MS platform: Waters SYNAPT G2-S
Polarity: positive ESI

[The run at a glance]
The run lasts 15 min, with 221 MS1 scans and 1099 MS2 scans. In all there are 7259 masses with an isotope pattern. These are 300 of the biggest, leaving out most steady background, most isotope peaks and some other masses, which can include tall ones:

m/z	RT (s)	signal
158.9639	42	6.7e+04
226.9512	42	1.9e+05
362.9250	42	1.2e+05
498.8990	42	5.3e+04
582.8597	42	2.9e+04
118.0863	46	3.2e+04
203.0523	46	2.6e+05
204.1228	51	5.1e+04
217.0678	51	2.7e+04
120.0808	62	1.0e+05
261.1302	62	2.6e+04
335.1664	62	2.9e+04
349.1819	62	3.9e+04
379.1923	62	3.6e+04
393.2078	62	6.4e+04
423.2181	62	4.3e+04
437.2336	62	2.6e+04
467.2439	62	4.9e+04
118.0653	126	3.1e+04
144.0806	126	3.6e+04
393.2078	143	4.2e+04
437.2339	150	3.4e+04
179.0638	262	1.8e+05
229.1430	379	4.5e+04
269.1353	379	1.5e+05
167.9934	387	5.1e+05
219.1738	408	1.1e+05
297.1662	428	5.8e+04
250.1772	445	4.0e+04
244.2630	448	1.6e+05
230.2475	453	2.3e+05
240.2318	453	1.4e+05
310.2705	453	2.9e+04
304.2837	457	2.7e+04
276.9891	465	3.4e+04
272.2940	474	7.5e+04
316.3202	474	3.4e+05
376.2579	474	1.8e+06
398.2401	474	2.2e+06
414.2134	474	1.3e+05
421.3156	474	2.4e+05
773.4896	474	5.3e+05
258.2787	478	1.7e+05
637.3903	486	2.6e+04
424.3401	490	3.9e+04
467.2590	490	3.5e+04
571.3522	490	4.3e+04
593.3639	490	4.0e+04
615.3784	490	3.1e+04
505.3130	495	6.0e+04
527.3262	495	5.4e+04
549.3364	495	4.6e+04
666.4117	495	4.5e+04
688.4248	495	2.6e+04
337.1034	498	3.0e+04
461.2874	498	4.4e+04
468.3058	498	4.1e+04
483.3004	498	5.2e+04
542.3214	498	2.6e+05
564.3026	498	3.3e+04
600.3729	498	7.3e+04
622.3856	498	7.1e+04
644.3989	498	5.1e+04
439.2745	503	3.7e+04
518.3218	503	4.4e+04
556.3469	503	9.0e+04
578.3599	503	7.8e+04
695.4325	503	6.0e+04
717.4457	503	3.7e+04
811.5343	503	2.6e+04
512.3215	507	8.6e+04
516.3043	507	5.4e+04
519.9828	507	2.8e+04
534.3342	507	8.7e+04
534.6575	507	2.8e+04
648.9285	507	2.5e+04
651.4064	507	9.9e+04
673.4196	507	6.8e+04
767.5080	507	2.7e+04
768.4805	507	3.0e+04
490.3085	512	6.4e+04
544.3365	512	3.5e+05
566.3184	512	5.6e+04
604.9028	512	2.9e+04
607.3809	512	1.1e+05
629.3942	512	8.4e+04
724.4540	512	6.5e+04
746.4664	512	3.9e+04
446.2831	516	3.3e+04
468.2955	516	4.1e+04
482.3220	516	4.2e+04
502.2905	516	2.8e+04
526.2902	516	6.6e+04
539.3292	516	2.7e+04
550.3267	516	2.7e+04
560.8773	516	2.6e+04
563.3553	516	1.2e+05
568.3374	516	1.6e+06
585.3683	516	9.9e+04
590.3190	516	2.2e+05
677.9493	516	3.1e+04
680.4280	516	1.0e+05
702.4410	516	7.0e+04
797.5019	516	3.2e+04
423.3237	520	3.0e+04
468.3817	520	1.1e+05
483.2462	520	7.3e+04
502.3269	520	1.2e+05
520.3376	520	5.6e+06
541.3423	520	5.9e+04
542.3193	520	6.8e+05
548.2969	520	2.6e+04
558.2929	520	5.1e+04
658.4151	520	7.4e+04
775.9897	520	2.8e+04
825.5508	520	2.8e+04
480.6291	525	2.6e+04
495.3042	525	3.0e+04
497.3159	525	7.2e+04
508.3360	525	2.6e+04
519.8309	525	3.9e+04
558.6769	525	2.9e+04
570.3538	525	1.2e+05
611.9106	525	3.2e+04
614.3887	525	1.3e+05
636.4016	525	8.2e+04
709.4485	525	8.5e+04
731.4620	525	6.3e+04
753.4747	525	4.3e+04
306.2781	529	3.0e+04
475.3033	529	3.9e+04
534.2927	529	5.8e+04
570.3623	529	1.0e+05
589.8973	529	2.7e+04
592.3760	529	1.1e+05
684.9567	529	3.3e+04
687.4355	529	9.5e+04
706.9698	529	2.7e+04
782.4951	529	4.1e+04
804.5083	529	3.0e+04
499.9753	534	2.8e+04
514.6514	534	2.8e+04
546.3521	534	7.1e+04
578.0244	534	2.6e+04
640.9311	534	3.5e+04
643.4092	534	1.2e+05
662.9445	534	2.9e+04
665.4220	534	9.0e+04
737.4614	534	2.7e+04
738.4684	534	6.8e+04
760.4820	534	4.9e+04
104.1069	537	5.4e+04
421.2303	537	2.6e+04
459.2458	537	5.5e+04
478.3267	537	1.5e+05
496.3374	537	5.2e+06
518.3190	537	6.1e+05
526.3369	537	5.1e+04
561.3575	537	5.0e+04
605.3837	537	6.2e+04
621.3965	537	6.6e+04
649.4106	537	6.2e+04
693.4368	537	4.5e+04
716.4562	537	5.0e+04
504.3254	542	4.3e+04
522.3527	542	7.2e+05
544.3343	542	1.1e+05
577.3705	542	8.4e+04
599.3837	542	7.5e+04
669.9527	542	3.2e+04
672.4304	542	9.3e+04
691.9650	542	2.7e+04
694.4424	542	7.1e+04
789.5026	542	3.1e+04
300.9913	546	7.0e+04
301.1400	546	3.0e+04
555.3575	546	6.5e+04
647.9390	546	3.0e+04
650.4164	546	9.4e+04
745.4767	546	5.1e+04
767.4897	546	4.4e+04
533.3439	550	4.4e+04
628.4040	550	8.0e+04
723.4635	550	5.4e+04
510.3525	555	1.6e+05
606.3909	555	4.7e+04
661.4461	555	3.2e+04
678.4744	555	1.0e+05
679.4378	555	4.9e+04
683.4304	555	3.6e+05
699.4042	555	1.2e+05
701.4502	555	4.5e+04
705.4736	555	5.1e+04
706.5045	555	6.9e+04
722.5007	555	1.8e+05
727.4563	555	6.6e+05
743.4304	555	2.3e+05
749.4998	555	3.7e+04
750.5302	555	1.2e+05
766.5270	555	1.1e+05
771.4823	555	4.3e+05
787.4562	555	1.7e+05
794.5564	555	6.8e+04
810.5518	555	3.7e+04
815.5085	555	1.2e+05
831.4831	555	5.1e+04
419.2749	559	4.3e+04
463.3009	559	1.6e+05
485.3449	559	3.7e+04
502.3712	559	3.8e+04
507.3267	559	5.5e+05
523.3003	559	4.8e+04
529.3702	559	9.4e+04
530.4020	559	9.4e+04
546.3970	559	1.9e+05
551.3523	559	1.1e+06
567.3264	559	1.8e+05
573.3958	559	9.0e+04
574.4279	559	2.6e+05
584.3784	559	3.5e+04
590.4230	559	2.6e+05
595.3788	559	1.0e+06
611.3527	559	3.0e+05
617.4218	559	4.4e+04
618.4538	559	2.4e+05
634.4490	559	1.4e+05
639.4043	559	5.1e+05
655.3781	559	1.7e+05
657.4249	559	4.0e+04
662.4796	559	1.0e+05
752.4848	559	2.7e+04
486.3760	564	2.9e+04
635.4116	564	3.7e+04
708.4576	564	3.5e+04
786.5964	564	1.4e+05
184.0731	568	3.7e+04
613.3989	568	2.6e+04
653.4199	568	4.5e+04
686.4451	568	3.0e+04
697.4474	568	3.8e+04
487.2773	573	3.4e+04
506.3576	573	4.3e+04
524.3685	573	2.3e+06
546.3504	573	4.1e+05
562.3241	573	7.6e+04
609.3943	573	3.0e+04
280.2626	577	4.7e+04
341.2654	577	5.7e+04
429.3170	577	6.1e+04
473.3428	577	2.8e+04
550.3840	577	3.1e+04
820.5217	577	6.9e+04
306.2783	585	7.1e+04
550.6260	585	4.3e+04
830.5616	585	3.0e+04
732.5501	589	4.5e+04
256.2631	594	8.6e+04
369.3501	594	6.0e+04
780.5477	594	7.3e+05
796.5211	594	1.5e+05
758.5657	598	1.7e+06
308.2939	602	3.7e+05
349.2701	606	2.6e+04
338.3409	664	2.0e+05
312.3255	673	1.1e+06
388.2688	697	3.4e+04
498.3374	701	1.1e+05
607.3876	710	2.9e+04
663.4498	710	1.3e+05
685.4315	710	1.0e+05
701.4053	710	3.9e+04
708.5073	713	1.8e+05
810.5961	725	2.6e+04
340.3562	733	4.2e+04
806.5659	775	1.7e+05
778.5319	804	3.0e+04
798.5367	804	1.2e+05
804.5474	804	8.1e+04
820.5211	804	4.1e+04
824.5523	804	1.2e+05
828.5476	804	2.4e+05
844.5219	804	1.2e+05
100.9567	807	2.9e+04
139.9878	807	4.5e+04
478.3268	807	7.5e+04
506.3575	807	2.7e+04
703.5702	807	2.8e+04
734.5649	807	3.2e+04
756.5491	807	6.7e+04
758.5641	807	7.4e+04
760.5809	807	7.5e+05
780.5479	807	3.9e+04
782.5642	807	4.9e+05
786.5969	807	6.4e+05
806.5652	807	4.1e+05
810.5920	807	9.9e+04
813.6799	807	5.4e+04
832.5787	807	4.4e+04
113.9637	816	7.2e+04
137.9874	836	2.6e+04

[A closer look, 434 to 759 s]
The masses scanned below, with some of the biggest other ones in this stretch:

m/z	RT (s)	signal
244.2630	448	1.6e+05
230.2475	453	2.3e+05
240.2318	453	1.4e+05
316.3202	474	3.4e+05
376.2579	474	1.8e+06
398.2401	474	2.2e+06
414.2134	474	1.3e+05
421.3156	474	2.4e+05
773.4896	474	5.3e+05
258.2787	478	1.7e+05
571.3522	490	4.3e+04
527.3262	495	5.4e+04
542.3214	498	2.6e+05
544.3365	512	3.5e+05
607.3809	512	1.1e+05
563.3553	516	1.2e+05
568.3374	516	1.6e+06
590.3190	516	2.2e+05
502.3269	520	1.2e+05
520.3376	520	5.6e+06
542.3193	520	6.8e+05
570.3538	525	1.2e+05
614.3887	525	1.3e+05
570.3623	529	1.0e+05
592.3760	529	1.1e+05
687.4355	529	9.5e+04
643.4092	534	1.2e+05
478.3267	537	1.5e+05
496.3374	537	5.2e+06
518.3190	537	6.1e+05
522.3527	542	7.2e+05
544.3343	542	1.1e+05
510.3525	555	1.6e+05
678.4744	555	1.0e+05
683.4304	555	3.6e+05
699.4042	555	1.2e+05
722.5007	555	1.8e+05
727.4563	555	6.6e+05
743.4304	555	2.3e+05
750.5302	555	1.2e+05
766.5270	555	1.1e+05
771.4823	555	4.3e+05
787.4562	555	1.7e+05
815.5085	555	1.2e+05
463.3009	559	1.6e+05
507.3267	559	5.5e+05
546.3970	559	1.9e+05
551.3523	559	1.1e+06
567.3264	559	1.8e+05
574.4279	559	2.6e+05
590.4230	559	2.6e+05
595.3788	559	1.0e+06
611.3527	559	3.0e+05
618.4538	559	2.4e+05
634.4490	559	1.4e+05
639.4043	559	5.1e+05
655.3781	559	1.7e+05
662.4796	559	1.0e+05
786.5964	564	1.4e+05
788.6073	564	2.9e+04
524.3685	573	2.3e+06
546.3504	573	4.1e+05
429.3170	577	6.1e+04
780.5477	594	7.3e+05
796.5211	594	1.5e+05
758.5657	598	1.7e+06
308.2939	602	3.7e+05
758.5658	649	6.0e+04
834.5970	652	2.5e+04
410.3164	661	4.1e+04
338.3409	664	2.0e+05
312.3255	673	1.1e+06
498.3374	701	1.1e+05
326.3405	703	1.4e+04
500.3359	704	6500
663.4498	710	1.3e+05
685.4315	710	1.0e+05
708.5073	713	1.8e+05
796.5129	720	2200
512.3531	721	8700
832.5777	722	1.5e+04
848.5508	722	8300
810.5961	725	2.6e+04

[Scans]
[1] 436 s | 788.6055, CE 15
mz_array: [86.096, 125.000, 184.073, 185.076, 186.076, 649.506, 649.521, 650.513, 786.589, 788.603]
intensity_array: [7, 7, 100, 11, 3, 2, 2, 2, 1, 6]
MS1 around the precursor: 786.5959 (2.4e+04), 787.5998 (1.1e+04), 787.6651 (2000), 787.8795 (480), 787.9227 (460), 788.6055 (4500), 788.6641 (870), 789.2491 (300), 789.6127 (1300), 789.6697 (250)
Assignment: Best ion formula, uncertain: C44H85NO8P+. What was isolated is the M+2 isotope of that ion. The spectrum may be mixed.

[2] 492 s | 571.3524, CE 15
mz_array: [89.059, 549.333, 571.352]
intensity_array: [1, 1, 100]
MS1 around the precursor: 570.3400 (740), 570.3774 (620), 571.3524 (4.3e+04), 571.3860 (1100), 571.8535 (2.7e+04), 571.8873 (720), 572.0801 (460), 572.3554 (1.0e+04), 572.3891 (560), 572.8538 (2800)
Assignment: Likely multiply charged ion. This ion alone may not settle the call.

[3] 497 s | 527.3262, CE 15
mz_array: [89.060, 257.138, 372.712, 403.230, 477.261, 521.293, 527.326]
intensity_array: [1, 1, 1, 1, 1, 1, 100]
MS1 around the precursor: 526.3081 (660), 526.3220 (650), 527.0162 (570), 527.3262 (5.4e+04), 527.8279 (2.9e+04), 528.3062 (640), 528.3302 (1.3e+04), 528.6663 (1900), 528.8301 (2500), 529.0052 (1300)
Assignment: Likely multiply charged ion. This ion alone may not settle the call.

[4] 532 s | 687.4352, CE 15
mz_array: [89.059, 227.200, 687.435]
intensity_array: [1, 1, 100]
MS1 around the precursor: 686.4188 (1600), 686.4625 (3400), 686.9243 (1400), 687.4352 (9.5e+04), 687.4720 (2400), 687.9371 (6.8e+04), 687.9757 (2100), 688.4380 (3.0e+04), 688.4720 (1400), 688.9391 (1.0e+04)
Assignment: Likely multiply charged ion. This ion alone may not settle the call.

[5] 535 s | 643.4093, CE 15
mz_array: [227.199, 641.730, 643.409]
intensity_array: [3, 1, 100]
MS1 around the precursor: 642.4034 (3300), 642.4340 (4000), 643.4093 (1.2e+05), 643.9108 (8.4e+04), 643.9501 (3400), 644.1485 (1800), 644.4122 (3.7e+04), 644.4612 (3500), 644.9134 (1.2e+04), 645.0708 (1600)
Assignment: Likely multiply charged ion. This ion alone may not settle the call.

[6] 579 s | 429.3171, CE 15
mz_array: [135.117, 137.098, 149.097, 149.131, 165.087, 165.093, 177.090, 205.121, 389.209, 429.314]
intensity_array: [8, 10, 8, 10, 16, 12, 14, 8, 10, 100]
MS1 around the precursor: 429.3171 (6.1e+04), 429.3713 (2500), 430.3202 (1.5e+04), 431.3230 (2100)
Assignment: No confident formula. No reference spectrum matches.

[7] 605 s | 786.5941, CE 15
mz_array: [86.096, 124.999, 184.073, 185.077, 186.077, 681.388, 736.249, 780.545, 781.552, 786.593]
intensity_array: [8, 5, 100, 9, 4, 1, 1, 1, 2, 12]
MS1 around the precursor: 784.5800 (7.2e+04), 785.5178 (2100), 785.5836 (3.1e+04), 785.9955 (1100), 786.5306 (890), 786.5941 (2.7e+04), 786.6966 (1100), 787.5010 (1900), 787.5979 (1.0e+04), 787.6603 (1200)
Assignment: phosphatidylcholine; PC 36:2; C44H84NO8P; [M+H]+. Sum composition; the individual chains are not resolved.
Annotated peaks: 86.096 = C5H12N+ | 124.999 = C2H6O4P+ | 184.073 = C5H15NO4P+ | 786.593 = C44H85NO8P+ (precursor)

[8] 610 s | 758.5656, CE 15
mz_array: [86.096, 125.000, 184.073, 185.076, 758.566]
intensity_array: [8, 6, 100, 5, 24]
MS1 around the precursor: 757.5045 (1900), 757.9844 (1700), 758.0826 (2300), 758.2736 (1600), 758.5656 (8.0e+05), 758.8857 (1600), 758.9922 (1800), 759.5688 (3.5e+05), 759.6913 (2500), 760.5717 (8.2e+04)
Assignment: Lipid PC 34:2 (C42H80NO8P, [M+H]+); chains and positions are not fixed.
Annotated peaks: 86.096 = C5H12N+ | 125.000 = C2H6O4P+ | 184.073 = C5H15NO4P+ | 758.566 = C42H81NO8P+ (precursor)

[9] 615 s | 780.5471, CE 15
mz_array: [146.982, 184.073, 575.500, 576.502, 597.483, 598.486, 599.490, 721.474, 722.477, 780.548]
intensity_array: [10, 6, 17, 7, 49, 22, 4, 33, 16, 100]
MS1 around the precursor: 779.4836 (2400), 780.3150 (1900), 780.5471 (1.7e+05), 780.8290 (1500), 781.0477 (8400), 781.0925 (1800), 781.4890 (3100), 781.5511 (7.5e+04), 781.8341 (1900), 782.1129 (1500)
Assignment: Comes out with scan 8, and together they fit one molecule, C42H80NO8P, as [M+H]+ there and [M+Na]+ here. That would make the ion C42H80NNaO8P+.
Annotated peaks: 146.982 = C2H5NaO4P+ | 721.474 = C39H71NaO8P+ loss of C3H9N | 780.548 = C42H80NNaO8P+ (precursor)

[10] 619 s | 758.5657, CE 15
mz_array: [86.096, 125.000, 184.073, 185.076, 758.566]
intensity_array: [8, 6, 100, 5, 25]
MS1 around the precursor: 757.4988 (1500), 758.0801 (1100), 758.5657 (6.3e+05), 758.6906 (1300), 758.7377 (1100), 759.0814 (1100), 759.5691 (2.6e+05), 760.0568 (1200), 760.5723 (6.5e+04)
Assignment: Lipid PC 34:2 (C42H80NO8P, [M+H]+); chains and positions are not fixed.
Annotated peaks: 86.096 = C5H12N+ | 125.000 = C2H6O4P+ | 184.073 = C5H15NO4P+ | 758.566 = C42H81NO8P+ (precursor)

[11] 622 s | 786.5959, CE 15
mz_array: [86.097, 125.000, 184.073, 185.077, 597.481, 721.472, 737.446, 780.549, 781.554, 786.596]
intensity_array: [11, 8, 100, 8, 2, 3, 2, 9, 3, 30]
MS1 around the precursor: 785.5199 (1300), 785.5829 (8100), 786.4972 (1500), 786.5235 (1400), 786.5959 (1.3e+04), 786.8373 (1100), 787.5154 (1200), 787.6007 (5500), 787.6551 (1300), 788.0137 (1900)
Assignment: The ion is C44H85NO8P+. Class: Glycerophospholipids. This scan alone may not settle the call. The spectrum may be mixed.
Annotated peaks: 86.097 = C5H12N+ | 125.000 = C2H6O4P+ | 184.073 = C5H15NO4P+ | 786.596 = C44H85NO8P+ (precursor)

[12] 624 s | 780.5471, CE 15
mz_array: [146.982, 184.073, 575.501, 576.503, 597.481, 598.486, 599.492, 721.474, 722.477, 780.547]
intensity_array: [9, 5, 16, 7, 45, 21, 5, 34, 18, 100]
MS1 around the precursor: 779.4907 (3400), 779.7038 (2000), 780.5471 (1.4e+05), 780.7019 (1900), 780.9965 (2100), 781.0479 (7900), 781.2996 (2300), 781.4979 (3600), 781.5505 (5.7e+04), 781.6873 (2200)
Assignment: This mass peaks at the same time as that of scan 8, and the two masses fit one molecule, C42H80NO8P, as [M+H]+ there and [M+Na]+ here. That would make the ion C42H80NNaO8P+.
Annotated peaks: 146.982 = C2H5NaO4P+ | 721.474 = C39H71NaO8P+ loss of C3H9N | 722.477 = C38H70NNaO8P+ loss of C4H10 | 780.547 = C42H80NNaO8P+ (precursor)

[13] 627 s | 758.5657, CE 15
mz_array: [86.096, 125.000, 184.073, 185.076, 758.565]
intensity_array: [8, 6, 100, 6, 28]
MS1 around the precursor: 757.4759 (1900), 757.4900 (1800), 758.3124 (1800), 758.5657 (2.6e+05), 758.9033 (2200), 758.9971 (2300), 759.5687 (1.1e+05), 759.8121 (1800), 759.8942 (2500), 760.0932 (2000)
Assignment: Lipid PC 34:2 (C42H80NO8P, [M+H]+); chains and positions are not fixed.
Annotated peaks: 86.096 = C5H12N+ | 125.000 = C2H6O4P+ | 184.073 = C5H15NO4P+ | 758.565 = C42H81NO8P+ (precursor)

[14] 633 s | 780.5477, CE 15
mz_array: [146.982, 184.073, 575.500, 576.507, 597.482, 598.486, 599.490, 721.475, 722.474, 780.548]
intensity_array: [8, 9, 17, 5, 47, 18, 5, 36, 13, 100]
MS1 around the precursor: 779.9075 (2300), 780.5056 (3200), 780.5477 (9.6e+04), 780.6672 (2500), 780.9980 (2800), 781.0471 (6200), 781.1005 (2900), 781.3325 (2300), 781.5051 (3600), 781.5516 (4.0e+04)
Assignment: This mass peaks at the same time as that of scan 8, and the two masses fit one molecule, C42H80NO8P, as [M+H]+ there and [M+Na]+ here. That would make the ion C42H80NNaO8P+.
Annotated peaks: 146.982 = C2H5NaO4P+ | 721.475 = C39H71NaO8P+ loss of C3H9N | 722.474 = C38H70NNaO8P+ loss of C4H10 | 780.548 = C42H80NNaO8P+ (precursor)

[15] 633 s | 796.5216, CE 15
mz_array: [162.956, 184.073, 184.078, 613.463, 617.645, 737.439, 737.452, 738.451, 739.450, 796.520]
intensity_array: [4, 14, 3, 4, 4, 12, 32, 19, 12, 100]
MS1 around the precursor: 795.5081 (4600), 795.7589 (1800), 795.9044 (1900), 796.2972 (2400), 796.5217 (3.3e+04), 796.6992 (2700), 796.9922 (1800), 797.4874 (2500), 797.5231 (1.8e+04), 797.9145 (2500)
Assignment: This mass peaks at the same time as that of scan 8, and together they fit one molecule, C42H80NO8P, as [M+H]+ there and [M+K]+ here. Lipid PC 34:2 (C42H80NO8P, [M+K]+); chains and positions are not fixed. This ion alone may not settle the call.
Annotated peaks: 162.956 = C2H5KO4P+ | 737.452 = C39H71KO8P+ loss of C3H9N | 738.451 = C38H70KNO8P+ loss of C4H10 | 796.520 = C42H80KNO8P+ (precursor)

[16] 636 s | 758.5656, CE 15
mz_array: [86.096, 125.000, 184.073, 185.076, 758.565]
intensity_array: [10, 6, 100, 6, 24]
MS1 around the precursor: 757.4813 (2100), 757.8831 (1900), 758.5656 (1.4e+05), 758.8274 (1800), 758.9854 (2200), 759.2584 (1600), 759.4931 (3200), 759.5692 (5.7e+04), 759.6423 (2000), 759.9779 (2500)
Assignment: Lipid PC 34:2 (C42H80NO8P, [M+H]+); chains and positions are not fixed.
Annotated peaks: 86.096 = C5H12N+ | 125.000 = C2H6O4P+ | 184.073 = C5H15NO4P+ | 758.565 = C42H81NO8P+ (precursor)

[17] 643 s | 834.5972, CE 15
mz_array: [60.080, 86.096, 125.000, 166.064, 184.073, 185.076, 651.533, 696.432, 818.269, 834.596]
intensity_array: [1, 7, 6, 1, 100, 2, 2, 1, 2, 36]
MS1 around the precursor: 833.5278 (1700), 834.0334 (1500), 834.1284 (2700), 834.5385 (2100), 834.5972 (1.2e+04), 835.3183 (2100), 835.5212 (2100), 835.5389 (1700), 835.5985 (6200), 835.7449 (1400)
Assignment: Lipid PC 40:6 (C48H84NO8P, [M+H]+); chains and positions are not fixed.
Annotated peaks: 86.096 = C5H12N+ | 125.000 = C2H6O4P+ | 184.073 = C5H15NO4P+ | 834.596 = C48H85NO8P+ (precursor)

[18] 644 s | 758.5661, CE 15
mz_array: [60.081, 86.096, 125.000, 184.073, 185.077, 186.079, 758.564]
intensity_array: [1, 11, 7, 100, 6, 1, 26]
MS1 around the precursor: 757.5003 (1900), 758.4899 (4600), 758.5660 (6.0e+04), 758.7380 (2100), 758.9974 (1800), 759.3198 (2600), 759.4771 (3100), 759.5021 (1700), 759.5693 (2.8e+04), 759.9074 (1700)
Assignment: phosphatidylcholine; PC 34:2; C42H80NO8P; [M+H]+.
Annotated peaks: 86.096 = C5H12N+ | 125.000 = C2H6O4P+ | 184.073 = C5H15NO4P+ | 758.564 = C42H81NO8P+ (precursor)

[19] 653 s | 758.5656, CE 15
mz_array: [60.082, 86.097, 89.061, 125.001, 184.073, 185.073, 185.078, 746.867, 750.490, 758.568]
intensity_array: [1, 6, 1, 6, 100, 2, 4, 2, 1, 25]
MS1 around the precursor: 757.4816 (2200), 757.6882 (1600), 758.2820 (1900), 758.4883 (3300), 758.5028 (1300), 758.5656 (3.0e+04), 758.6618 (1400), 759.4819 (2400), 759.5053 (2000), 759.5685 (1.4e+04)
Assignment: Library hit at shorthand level: PC 34:2 | C42H80NO8P | [M+H]+. Compound class: phosphatidylcholine.
Annotated peaks: 60.082 = C3H10N+ | 86.097 = C5H12N+ | 125.001 = C2H6O4P+ | 184.073 = C5H15NO4P+ | 758.568 = C42H81NO8P+ (precursor)

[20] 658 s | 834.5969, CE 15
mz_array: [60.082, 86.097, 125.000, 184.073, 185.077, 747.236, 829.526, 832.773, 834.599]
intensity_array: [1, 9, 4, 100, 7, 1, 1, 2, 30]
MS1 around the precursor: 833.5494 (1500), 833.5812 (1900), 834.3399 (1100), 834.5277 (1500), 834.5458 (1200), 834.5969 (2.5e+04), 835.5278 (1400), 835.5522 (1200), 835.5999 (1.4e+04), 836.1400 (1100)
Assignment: Level 3: PC 40:6 | C48H84NO8P | [M+H]+.
Annotated peaks: 86.097 = C5H12N+ | 184.073 = C5H15NO4P+ | 834.599 = C48H85NO8P+ (precursor)

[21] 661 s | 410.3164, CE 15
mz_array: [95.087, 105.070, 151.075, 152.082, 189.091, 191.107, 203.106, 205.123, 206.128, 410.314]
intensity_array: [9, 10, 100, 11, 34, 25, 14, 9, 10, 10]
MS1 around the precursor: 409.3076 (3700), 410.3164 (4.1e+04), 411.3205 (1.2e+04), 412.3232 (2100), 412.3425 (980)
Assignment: Formula candidates: C24H45NO2P+, score 0.09. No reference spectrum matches.

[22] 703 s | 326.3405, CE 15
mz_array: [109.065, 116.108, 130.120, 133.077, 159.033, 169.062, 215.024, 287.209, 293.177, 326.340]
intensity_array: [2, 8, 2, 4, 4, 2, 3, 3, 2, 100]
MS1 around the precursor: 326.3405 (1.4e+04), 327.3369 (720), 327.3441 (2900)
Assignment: No confident formula. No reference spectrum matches.

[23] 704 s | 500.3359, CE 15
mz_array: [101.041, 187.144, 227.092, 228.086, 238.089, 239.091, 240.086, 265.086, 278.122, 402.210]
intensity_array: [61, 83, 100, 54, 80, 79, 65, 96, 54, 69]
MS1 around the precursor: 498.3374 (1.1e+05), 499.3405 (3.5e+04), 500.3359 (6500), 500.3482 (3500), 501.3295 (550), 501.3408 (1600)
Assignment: Best ion formula, uncertain: C31H48NO2S+. What was isolated is the M+2 isotope of that ion.

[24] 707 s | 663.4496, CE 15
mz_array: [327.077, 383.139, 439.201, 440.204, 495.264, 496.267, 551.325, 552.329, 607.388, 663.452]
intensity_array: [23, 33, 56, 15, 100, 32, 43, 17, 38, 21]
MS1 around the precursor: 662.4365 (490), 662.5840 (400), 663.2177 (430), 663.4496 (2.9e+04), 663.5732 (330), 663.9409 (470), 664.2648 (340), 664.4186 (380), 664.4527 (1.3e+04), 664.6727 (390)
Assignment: Tris(2,4-di-tert-butylphenyl)phosphate, C42H63O4P, [M+H]+, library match (level 2). SMILES CC(C)(C)c1ccc(OP(=O)(Oc2ccc(C(C)(C)C)cc2C(C)(C)C)Oc2ccc(C(C)(C)C)cc2C(C)(C)C)c(C(C)(C)C)c1 Isomers are not excluded. (Organic phosphoric acids and derivatives).
Annotated peaks: 327.077 = C18H16O4P+ | 383.139 = C22H24O4P+ | 439.201 = C26H32O4P+ | 495.264 = C30H40O4P+ | 551.325 = C34H48O4P+ | 607.388 = C38H56O4P+ loss of C4H8 | 663.452 = C42H64O4P+ (precursor)

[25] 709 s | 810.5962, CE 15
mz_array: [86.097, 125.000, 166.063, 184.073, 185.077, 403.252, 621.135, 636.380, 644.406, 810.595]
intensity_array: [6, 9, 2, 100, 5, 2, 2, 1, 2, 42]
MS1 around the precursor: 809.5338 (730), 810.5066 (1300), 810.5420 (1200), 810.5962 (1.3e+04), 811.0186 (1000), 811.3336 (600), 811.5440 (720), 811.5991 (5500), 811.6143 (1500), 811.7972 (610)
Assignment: Ion C46H85NO8P+, likely [M+H]+ of C46H84NO8P; structure open. Class: Glycerophospholipids.
Annotated peaks: 86.097 = C5H12N+ | 125.000 = C2H6O4P+ | 184.073 = C5H15NO4P+ | 810.595 = C46H85NO8P+ (precursor)

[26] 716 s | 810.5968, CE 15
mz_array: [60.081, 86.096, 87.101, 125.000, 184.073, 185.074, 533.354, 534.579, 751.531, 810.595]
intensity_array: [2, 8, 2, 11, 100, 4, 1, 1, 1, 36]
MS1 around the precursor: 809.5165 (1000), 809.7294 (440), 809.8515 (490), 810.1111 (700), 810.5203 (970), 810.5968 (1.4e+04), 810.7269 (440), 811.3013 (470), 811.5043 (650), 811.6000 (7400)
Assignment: PC 38:4, C46H84NO8P, [M+H]+; phosphatidylcholine by its class-specific fragments.
Annotated peaks: 86.096 = C5H12N+ | 125.000 = C2H6O4P+ | 184.073 = C5H15NO4P+ | 810.595 = C46H85NO8P+ (precursor)

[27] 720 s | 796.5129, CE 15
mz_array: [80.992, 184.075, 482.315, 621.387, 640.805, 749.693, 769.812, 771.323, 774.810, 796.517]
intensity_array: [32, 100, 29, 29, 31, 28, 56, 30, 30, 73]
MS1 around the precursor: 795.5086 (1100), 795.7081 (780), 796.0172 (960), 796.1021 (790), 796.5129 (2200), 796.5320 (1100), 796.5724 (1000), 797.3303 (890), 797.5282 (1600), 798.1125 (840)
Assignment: No confident formula. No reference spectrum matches. The spectrum may be mixed.

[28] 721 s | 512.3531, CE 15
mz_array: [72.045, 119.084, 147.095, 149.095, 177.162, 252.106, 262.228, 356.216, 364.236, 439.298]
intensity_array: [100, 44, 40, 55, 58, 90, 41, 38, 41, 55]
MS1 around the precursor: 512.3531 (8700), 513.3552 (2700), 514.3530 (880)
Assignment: No confident formula. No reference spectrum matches.

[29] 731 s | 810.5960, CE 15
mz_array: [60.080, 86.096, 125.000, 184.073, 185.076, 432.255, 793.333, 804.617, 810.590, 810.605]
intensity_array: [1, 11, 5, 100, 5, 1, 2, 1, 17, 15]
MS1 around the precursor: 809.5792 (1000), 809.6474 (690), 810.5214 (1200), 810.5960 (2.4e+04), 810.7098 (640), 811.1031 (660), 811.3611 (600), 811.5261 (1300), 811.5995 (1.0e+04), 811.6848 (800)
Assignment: Fragments are those of a phosphatidylcholine. Mass fits PC 38:4, C46H84NO8P, as [M+H]+. Sum composition; the individual chains are not resolved.
Annotated peaks: 86.096 = C5H12N+ | 125.000 = C2H6O4P+ | 184.073 = C5H15NO4P+ | 810.605 = C46H85NO8P+ (precursor)

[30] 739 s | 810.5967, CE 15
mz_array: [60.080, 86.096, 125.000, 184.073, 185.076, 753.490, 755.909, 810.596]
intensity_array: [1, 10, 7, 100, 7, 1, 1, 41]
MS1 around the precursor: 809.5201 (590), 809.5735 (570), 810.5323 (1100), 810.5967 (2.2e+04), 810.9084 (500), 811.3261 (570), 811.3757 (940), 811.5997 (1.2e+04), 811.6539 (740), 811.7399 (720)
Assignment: Lipid: PC 38:4 (C46H84NO8P, [M+H]+). Sum composition; the individual chains are not resolved.
Annotated peaks: 86.096 = C5H12N+ | 125.000 = C2H6O4P+ | 184.073 = C5H15NO4P+ | 810.596 = C46H85NO8P+ (precursor)

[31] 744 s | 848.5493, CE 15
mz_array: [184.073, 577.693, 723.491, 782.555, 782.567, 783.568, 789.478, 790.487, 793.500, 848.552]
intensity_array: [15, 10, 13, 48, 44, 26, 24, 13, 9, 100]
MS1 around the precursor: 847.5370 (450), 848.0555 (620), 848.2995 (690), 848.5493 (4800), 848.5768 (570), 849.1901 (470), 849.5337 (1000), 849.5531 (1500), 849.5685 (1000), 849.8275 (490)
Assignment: Best ion formula, uncertain: C46H84KNO8P+. This ion alone may not settle the call. The spectrum may be mixed.

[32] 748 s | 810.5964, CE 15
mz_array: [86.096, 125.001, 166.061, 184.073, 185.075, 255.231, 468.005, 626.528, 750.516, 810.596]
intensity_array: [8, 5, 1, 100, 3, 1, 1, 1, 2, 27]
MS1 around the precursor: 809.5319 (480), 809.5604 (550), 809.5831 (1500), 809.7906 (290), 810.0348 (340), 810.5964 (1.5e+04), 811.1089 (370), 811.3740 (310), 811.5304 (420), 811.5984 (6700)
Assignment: Fragments are those of a phosphatidylcholine. Mass fits PC 38:4, C46H84NO8P, as [M+H]+.
Annotated peaks: 86.096 = C5H12N+ | 125.001 = C2H6O4P+ | 184.073 = C5H15NO4P+ | 810.596 = C46H85NO8P+ (precursor)

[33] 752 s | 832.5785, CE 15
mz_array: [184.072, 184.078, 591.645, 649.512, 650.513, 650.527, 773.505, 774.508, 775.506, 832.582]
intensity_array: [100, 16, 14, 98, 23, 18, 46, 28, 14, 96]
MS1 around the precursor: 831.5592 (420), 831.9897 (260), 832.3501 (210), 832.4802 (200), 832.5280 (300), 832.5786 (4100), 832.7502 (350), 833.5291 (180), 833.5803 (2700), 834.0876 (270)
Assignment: This mass peaks at the same time as that of scan 26, and the two masses fit one molecule, C46H84NO8P, as [M+H]+ there and [M+Na]+ here. The ion is then C46H84NNaO8P+.
Annotated peaks: 774.508 = C42H74NNaO8P+ loss of C4H10 | 832.582 = C46H84NNaO8P+ (precursor)

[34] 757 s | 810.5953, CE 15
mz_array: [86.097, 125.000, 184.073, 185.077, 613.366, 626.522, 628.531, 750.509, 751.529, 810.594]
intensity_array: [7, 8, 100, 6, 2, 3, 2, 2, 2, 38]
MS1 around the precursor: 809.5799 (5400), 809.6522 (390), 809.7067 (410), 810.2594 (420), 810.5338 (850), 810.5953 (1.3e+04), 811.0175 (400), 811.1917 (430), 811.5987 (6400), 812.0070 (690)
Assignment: Fragments are those of a phosphatidylcholine. Mass fits PC 38:4, C46H84NO8P, as [M+H]+. Sum composition; the individual chains are not resolved.
Annotated peaks: 86.097 = C5H12N+ | 125.000 = C2H6O4P+ | 184.073 = C5H15NO4P+ | 810.594 = C46H85NO8P+ (precursor)

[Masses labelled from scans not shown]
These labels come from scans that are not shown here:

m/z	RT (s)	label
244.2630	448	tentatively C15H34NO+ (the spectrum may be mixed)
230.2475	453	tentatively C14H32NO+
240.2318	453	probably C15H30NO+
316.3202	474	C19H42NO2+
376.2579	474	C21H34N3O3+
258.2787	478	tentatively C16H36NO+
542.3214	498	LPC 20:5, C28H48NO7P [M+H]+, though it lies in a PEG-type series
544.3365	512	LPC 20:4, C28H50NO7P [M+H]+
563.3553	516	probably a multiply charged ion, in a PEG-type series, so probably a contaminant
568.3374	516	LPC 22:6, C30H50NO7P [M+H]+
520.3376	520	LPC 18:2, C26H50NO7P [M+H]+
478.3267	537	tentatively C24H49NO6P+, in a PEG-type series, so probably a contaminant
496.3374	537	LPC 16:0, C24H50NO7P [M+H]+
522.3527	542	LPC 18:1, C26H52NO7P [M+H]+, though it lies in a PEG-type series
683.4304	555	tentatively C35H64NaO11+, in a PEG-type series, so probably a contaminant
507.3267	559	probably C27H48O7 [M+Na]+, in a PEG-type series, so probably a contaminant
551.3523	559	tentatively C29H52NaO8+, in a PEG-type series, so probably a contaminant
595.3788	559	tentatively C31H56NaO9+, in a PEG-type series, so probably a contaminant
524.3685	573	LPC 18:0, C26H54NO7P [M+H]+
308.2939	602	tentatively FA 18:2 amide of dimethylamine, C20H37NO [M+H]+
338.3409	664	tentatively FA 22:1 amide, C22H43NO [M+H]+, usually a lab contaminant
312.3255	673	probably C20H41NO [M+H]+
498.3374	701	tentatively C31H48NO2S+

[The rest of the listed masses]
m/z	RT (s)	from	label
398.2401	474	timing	probably [M+Na]+ of the molecule that gives 376.2579 (C21H33N3O3)
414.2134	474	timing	probably [M+K]+ of the molecule that gives 376.2579 (C21H33N3O3)
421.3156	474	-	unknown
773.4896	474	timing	probably [2M+Na]+ of the molecule that gives 376.2579 (C21H33N3O3)
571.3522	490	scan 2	probably a multiply charged ion, in a PEG-type series, so probably a contaminant
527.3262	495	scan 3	probably a multiply charged ion, in a PEG-type series, so probably a contaminant
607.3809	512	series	likely an ethoxylated polymer, in a series 44.026 Da apart in neutral mass
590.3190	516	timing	probably [M+Na]+ of the molecule that gives 568.3374 (LPC 22:6)
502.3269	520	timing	probably [M+H-H2O]+ of the molecule that gives 520.3376 (LPC 18:2)
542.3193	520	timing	probably [M+Na]+ of the molecule that gives 520.3376 (LPC 18:2)
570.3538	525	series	likely an ethoxylated polymer, in a series 44.026 Da apart in neutral mass
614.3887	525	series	likely an ethoxylated polymer, in a series 44.026 Da apart in neutral mass
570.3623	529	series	likely an ethoxylated polymer, in a series 44.026 Da apart in neutral mass
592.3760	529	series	likely an ethoxylated polymer, in a series 44.026 Da apart in neutral mass
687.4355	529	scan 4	probably a multiply charged ion, in a PEG-type series, so probably a contaminant
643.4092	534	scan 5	probably a multiply charged ion, in a PEG-type series, so probably a contaminant
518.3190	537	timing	probably [M+Na]+ of the molecule that gives 496.3374 (LPC 16:0)
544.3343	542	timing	probably [M+Na]+ of the molecule that gives 522.3527 (LPC 18:1), though it lies in a PEG-type series
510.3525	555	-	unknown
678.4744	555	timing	probably [M+NH4]+ of the molecule that gives 683.4304 (tentatively C35H64O11), in a PEG-type series, so probably a contaminant
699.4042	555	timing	probably [M+K]+ of the molecule that gives 683.4304 (tentatively C35H64O11), in a PEG-type series, so probably a contaminant
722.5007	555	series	likely an ethoxylated polymer, in a series 44.026 Da apart in neutral mass
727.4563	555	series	likely an ethoxylated polymer, in a series 44.026 Da apart in neutral mass
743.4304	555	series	likely an ethoxylated polymer, in a series 44.026 Da apart in neutral mass
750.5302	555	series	likely an ethoxylated polymer, in a series 44.026 Da apart in neutral mass
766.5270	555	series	likely an ethoxylated polymer, in a series 44.026 Da apart in neutral mass
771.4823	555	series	likely an ethoxylated polymer, in a series 44.026 Da apart in neutral mass
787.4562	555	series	likely an ethoxylated polymer, in a series 44.026 Da apart in neutral mass
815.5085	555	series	likely an ethoxylated polymer, in a series 44.026 Da apart in neutral mass
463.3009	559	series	likely an ethoxylated polymer, in a series 44.026 Da apart in neutral mass
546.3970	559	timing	probably [M+NH4]+ of the molecule that gives 551.3523 (tentatively C29H52O8), in a PEG-type series, so probably a contaminant
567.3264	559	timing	probably [M+K]+ of the molecule that gives 551.3523 (tentatively C29H52O8), in a PEG-type series, so probably a contaminant
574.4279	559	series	likely an ethoxylated polymer, in a series 44.026 Da apart in neutral mass
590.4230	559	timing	probably [M+NH4]+ of the molecule that gives 595.3788 (tentatively C31H56O9), in a PEG-type series, so probably a contaminant
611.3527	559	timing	probably [M+K]+ of the molecule that gives 595.3788 (tentatively C31H56O9), in a PEG-type series, so probably a contaminant
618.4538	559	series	likely an ethoxylated polymer, in a series 44.026 Da apart in neutral mass
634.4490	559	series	likely an ethoxylated polymer, in a series 44.026 Da apart in neutral mass
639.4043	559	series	likely an ethoxylated polymer, in a series 44.026 Da apart in neutral mass
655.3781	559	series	likely an ethoxylated polymer, in a series 44.026 Da apart in neutral mass
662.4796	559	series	likely an ethoxylated polymer, in a series 44.026 Da apart in neutral mass
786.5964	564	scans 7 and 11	PC 36:2, C44H84NO8P [M+H]+
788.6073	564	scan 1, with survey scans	probably an isotope peak of 786.5964
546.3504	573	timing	probably [M+Na]+ of the molecule that gives 524.3685 (LPC 18:0)
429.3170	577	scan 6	unknown
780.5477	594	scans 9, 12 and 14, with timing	probably [M+Na]+ of the molecule that gives 758.5657 (PC 34:2)
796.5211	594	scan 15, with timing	probably [M+K]+ of the molecule that gives 758.5657 (PC 34:2)
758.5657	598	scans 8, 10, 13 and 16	PC 34:2, C42H80NO8P [M+H]+
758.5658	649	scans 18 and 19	PC 34:2, C42H80NO8P [M+H]+
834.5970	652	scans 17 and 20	PC 40:6, C48H84NO8P [M+H]+
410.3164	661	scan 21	unknown
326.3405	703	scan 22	unknown
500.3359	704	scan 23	perhaps an isotope peak of C31H48NO2S+
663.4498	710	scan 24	putatively Tris(2,4-di-tert-butylphenyl)phosphate, C42H63O4P [M+H]+, usually a lab contaminant
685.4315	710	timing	probably [M+Na]+ of the molecule that gives 663.4498 (putatively Tris(2,4-di-tert-butylphenyl)phosphate), usually a lab contaminant
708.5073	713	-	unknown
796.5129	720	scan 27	unknown
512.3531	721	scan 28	unknown
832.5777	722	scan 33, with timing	probably [M+Na]+ of the molecule that gives 810.5961 (PC 38:4)
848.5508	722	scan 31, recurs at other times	tentatively C46H84KNO8P+ (the spectrum may be mixed) (perhaps background, or a peak's tail)
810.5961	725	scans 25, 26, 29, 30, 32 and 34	PC 38:4, C46H84NO8P [M+H]+

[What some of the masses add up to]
- At 474 s, 4 masses probably come from one molecule, C21H33N3O3: 376.2579 [M+H]+, 398.2401 [M+Na]+, 414.2134 [M+K]+ and 773.4896 [2M+Na]+.
- At 516 s, 2 masses probably come from one molecule, LPC 22:6 (C30H50NO7P): 568.3374 [M+H]+ and 590.3190 [M+Na]+.
- At 520 s, 3 masses probably come from one molecule, LPC 18:2 (C26H50NO7P): 520.3376 [M+H]+, 542.3193 [M+Na]+ and 502.3269 [M+H-H2O]+.
- At 537 s, 2 masses probably come from one molecule, LPC 16:0 (C24H50NO7P): 496.3374 [M+H]+ and 518.3190 [M+Na]+.
- At 542 s, 2 masses probably come from one molecule, LPC 18:1 (C26H52NO7P), though it lies in a PEG-type series: 522.3527 [M+H]+ and 544.3343 [M+Na]+.
- At 555 s, 3 masses probably come from one molecule, C35H64O11, in a PEG-type series, so probably a contaminant: 683.4304 [M+Na]+, 678.4744 [M+NH4]+ and 699.4042 [M+K]+.
- At 559 s, 3 masses probably come from one molecule, C29H52O8, in a PEG-type series, so probably a contaminant: 551.3523 [M+Na]+, 546.3970 [M+NH4]+ and 567.3264 [M+K]+.
- At 559 s, 3 masses probably come from one molecule, C31H56O9, in a PEG-type series, so probably a contaminant: 595.3788 [M+Na]+, 590.4230 [M+NH4]+ and 611.3527 [M+K]+.
- At 573 s, 2 masses probably come from one molecule, LPC 18:0 (C26H54NO7P): 524.3685 [M+H]+ and 546.3504 [M+Na]+.
- At 598 s, 3 masses probably come from one molecule, PC 34:2 (C42H80NO8P): 758.5657 [M+H]+, 780.5477 [M+Na]+ and 796.5211 [M+K]+.
- At 710 s, 2 masses probably come from one molecule, putatively Tris(2,4-di-tert-butylphenyl)phosphate (C42H63O4P), usually a lab contaminant: 663.4498 [M+H]+ and 685.4315 [M+Na]+.
- At 725 s, 2 masses probably come from one molecule, PC 38:4 (C46H84NO8P): 810.5961 [M+H]+ and 832.5777 [M+Na]+.